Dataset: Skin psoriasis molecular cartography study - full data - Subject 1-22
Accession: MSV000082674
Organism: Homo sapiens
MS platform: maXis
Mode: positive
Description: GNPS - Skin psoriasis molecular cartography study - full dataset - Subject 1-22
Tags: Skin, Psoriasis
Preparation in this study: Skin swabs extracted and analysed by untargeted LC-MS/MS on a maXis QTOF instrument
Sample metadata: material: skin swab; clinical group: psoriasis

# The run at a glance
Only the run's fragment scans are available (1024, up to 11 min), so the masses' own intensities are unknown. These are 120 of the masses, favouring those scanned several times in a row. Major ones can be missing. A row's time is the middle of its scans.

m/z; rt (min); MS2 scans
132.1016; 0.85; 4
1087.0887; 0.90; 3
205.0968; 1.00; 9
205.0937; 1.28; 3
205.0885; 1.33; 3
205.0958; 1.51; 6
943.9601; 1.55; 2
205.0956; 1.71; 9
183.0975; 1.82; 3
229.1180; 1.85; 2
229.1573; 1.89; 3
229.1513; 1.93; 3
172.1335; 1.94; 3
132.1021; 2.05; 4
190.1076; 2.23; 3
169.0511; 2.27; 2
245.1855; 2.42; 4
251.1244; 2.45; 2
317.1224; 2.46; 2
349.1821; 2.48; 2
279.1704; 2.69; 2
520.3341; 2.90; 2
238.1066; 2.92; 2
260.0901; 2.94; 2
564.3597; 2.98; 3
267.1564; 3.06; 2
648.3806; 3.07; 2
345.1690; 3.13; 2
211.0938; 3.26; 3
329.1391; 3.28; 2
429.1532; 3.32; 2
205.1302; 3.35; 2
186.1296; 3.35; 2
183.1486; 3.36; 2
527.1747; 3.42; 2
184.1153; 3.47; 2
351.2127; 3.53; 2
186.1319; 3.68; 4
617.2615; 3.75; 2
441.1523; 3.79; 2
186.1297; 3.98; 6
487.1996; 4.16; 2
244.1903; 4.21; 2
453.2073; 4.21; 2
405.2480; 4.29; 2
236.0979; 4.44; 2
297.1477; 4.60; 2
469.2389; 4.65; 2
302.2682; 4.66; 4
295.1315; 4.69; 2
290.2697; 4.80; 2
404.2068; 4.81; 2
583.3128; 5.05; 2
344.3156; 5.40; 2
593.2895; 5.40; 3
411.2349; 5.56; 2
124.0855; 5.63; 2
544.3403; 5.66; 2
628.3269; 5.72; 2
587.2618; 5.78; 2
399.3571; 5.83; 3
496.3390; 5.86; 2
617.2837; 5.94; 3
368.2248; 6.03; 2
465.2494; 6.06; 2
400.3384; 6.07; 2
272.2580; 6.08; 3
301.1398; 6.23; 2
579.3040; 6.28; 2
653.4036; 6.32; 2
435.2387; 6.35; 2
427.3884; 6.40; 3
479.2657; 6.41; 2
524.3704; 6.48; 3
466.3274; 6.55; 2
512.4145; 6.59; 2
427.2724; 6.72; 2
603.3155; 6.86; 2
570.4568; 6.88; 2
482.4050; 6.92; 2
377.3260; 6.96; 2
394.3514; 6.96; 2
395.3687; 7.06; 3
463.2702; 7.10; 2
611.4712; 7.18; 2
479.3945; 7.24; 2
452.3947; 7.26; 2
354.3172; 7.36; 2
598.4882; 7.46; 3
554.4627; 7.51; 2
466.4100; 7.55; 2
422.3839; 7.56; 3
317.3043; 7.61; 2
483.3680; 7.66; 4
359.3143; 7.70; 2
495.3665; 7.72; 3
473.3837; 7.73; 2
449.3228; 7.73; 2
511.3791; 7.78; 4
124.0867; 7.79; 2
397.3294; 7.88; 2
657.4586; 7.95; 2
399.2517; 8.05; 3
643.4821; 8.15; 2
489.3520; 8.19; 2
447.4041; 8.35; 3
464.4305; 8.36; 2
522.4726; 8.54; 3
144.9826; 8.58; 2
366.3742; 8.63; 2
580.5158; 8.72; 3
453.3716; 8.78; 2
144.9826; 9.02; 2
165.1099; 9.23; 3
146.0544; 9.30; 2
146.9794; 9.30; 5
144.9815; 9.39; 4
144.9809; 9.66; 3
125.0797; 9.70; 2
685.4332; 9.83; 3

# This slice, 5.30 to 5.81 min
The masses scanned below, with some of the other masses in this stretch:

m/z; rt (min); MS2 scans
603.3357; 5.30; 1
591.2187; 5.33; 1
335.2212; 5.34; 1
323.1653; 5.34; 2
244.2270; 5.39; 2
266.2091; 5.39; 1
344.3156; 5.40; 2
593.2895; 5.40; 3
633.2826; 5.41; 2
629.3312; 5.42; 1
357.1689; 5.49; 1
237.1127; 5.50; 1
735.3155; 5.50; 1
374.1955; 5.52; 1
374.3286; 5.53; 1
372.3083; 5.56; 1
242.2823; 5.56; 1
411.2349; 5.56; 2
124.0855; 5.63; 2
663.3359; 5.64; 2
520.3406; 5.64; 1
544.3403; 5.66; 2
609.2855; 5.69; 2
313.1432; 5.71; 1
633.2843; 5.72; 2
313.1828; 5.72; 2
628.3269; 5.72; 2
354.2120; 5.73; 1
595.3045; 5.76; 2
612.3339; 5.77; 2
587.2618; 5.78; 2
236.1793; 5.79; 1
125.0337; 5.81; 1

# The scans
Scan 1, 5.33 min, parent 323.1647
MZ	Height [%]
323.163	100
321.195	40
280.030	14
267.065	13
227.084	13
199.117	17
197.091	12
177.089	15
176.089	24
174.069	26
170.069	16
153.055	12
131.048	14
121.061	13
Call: Composition C21H23O3+; not identified further. This scan alone may not settle the call. Some main peaks are unassigned, so the spectrum may be mixed.

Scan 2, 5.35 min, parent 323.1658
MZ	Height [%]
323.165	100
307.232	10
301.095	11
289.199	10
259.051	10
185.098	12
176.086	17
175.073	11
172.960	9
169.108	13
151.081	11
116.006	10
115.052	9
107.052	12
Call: Ion formula probably C21H23O3+. This scan alone may not settle the call.

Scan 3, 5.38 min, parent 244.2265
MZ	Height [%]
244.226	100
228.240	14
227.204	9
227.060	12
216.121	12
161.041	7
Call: Ion formula probably C14H30NO2+.

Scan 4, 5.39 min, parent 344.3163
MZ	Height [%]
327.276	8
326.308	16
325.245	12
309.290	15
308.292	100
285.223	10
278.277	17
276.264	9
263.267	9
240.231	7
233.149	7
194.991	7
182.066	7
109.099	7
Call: Composition C20H42NO3+; not identified further.

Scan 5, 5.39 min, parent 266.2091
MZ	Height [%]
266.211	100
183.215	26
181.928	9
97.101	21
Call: Composition C14H29NNaO2+; not identified further. Another ion of the same compound would help confirm this.

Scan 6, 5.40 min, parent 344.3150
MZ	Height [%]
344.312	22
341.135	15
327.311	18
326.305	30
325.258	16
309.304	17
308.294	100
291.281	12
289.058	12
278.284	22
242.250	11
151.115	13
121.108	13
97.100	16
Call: C20H42NO3+; most likely C20H41NO3 as [M+H]+. No structure assigned. (p = 0.72).
Peak assignments: 344.312: C20H42NO3+ precursor; 326.305: C20H40NO2+ loss of H2O; 308.294: C20H38NO+ loss of 2 H2O; 278.284: C19H36N+; 97.100: C7H13+

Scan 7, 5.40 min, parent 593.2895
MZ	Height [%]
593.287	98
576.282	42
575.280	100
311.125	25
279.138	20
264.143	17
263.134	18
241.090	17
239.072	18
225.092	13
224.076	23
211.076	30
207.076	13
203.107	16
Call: Ion formula probably C38H41O6+. This scan alone may not settle the call. (p = 0.69).
Peak assignments: 593.287: C38H41O6+ precursor; 575.280: C38H39O5+ loss of H2O; 311.125: C19H19O4+; 279.138: C19H19O2+; 225.092: C15H13O2+; 211.076: C14H11O2+; 203.107: C13H15O2+

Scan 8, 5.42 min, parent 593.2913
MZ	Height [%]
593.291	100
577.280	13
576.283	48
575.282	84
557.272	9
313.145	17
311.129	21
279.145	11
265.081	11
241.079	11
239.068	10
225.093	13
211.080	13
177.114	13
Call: Ion formula probably C38H41O6+. This scan alone may not settle the call. (p = 0.69).
Peak assignments: 593.291: C38H41O6+ precursor; 576.283: C38H40O5+•; 575.282: C38H39O5+ loss of H2O; 557.272: C38H37O4+ loss of 2 H2O; 313.145: C19H21O4+; 311.129: C19H19O4+; 239.068: C15H11O3+

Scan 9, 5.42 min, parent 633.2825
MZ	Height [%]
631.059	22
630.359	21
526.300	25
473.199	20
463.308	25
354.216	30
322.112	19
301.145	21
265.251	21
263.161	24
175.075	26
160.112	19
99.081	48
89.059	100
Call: Fragments with one fitting formula: 160.112 C11H14N+, 89.059 C4H9O2+. Often a marker: 89.059 (polyethylene glycol unit); isomers are possible.

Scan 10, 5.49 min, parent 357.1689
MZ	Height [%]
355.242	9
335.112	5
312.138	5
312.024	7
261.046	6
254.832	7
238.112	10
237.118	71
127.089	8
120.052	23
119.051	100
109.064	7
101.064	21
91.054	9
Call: Ion formula probably C21H25O5+. This scan alone may not settle the call. Some main peaks are unassigned, so the spectrum may be mixed.

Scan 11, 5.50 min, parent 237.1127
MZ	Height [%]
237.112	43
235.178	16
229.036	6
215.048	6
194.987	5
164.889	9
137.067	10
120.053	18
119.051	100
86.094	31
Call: Composition C13H17O4+; not identified further. This scan alone may not settle the call. Some main peaks are unassigned, so the spectrum may be mixed.

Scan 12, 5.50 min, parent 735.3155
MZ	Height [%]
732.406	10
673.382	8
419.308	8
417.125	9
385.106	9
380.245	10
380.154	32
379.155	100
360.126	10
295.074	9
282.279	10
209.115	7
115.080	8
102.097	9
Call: Ion formula probably C42H48NaO10+. Another ion of the same compound would help confirm this. (p = 0.56).
Peak assignments: 209.115: C10H18NaO3+

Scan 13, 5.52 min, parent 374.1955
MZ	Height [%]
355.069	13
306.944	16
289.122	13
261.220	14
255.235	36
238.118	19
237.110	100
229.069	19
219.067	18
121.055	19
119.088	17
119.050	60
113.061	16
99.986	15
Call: Ion formula probably C21H28NO5+. Another ion of the same compound would help confirm this.

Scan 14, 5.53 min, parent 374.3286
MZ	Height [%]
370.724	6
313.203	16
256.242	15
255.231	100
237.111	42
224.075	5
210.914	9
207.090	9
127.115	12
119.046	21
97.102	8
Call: Ion formula probably C21H44NO4+. This scan alone may not settle the call.

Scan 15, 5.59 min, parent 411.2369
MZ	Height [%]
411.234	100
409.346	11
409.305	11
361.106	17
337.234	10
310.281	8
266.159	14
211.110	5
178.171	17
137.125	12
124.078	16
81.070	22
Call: Mass differences fit C2H2O3 to 337.234. Fragments with one fitting formula: 81.070 C6H9+.

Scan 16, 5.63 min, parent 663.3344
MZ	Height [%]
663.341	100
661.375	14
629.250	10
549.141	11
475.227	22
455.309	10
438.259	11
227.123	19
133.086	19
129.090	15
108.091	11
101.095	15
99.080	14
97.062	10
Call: Fragments with one fitting formula: 133.086 C6H13O3+. Often a marker: 133.086 (polyethylene glycol unit); isomers are possible.

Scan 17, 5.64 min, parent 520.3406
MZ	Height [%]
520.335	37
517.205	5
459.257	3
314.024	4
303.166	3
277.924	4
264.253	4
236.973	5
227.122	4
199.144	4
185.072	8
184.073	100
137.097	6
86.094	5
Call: Tentatively the lipid LPC 18:2 (C26H50NO7P, [M+H]+). (p = 0.65).
Peak assignments: 520.335: C26H51NO7P+ precursor; 184.073: C5H15NO4P+; 137.097: C9H13O+

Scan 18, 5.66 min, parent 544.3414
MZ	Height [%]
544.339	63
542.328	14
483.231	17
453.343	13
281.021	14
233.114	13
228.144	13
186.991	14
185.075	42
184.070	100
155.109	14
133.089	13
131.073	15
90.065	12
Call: Ion formula probably C28H51NO7P+. This scan alone may not settle the call.

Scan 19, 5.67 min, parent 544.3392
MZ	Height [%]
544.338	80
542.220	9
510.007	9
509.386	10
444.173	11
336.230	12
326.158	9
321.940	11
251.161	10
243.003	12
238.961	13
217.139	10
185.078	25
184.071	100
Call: C28H51NO7P+; most likely C28H50NO7P as [M+H]+. No structure assigned.

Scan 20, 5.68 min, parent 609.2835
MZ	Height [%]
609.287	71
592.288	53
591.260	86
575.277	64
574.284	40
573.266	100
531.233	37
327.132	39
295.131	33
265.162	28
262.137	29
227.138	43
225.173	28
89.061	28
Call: Mass differences fit C6H6 to 531.233.

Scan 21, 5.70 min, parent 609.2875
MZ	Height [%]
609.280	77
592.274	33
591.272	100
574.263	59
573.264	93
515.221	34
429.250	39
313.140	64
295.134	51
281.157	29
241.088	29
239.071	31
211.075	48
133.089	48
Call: Mass differences fit 2 H2O to 573.264.

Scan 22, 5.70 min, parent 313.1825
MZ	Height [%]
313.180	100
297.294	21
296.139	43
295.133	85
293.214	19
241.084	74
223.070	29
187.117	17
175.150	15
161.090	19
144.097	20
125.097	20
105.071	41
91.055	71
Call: Fragments with one fitting formula: 125.097 C8H13O+, 91.055 C7H7+. Often a marker: 91.055 (benzyl or tropylium); isomers are possible.

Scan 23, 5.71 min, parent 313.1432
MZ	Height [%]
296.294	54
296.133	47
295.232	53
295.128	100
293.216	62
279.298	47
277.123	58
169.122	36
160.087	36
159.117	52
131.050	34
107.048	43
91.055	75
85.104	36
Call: C19H21O4+; most likely C19H20O4 as [M+H]+. No structure assigned.

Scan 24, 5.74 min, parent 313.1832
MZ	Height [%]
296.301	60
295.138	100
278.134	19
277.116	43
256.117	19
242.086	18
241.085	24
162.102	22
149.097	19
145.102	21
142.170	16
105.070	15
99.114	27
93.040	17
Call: Fragments with one fitting formula: 149.097 C10H13O+, 105.070 C8H9+.

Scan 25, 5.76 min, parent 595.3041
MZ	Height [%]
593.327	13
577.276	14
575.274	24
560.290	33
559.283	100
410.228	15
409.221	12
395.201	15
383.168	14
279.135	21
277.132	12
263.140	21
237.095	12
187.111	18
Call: Ion formula probably C38H43O6+. This scan alone may not settle the call.

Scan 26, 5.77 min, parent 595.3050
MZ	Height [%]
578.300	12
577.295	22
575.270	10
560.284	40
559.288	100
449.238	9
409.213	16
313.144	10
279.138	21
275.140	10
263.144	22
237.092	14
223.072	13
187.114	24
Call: C38H43O6+; most likely C38H42O6 as [M+H]+. No structure assigned. This scan alone may not settle the call. (p = 0.72).
Peak assignments: 578.300: C38H42O5+•; 577.295: C38H41O5+ loss of H2O; 559.288: C38H39O4+ loss of 2 H2O; 409.213: C29H29O2+; 313.144: C19H21O4+; 279.138: C19H19O2+; 263.144: C19H19O+; 237.092: C16H13O2+

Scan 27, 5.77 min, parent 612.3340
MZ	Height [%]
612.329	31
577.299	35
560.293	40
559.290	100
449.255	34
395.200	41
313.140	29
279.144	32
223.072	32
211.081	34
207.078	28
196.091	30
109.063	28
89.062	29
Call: Mass differences fit H2O + NH3 to 577.299.

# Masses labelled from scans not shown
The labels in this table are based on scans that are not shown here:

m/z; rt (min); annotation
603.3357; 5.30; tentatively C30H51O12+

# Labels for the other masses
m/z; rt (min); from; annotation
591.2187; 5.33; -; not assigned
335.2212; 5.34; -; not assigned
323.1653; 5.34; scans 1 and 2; probably C21H23O3+ (the spectrum may be mixed)
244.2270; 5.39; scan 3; tentatively C14H30NO2+
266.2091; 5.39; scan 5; probably C14H29NNaO2+
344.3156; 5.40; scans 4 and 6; probably C20H41NO3 [M+H]+
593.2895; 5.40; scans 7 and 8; tentatively C38H41O6+
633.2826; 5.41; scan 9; not assigned
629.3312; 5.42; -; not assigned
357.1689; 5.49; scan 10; tentatively C21H25O5+ (the spectrum may be mixed)
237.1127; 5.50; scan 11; probably C13H17O4+ (the spectrum may be mixed)
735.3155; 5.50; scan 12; tentatively C42H48NaO10+
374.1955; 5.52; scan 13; tentatively C21H28NO5+
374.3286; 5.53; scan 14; tentatively C21H44NO4+
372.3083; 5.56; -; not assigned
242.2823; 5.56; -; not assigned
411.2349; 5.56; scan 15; not assigned
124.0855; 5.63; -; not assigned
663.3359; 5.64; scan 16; not assigned
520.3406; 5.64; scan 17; tentatively LPC 18:2, C26H50NO7P [M+H]+
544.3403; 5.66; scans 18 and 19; probably C28H50NO7P [M+H]+
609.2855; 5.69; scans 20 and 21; not assigned
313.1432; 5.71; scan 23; probably C19H20O4 [M+H]+
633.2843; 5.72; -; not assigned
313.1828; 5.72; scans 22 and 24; not assigned
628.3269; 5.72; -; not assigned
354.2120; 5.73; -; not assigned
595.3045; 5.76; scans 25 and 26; probably C38H42O6 [M+H]+
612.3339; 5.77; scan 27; not assigned
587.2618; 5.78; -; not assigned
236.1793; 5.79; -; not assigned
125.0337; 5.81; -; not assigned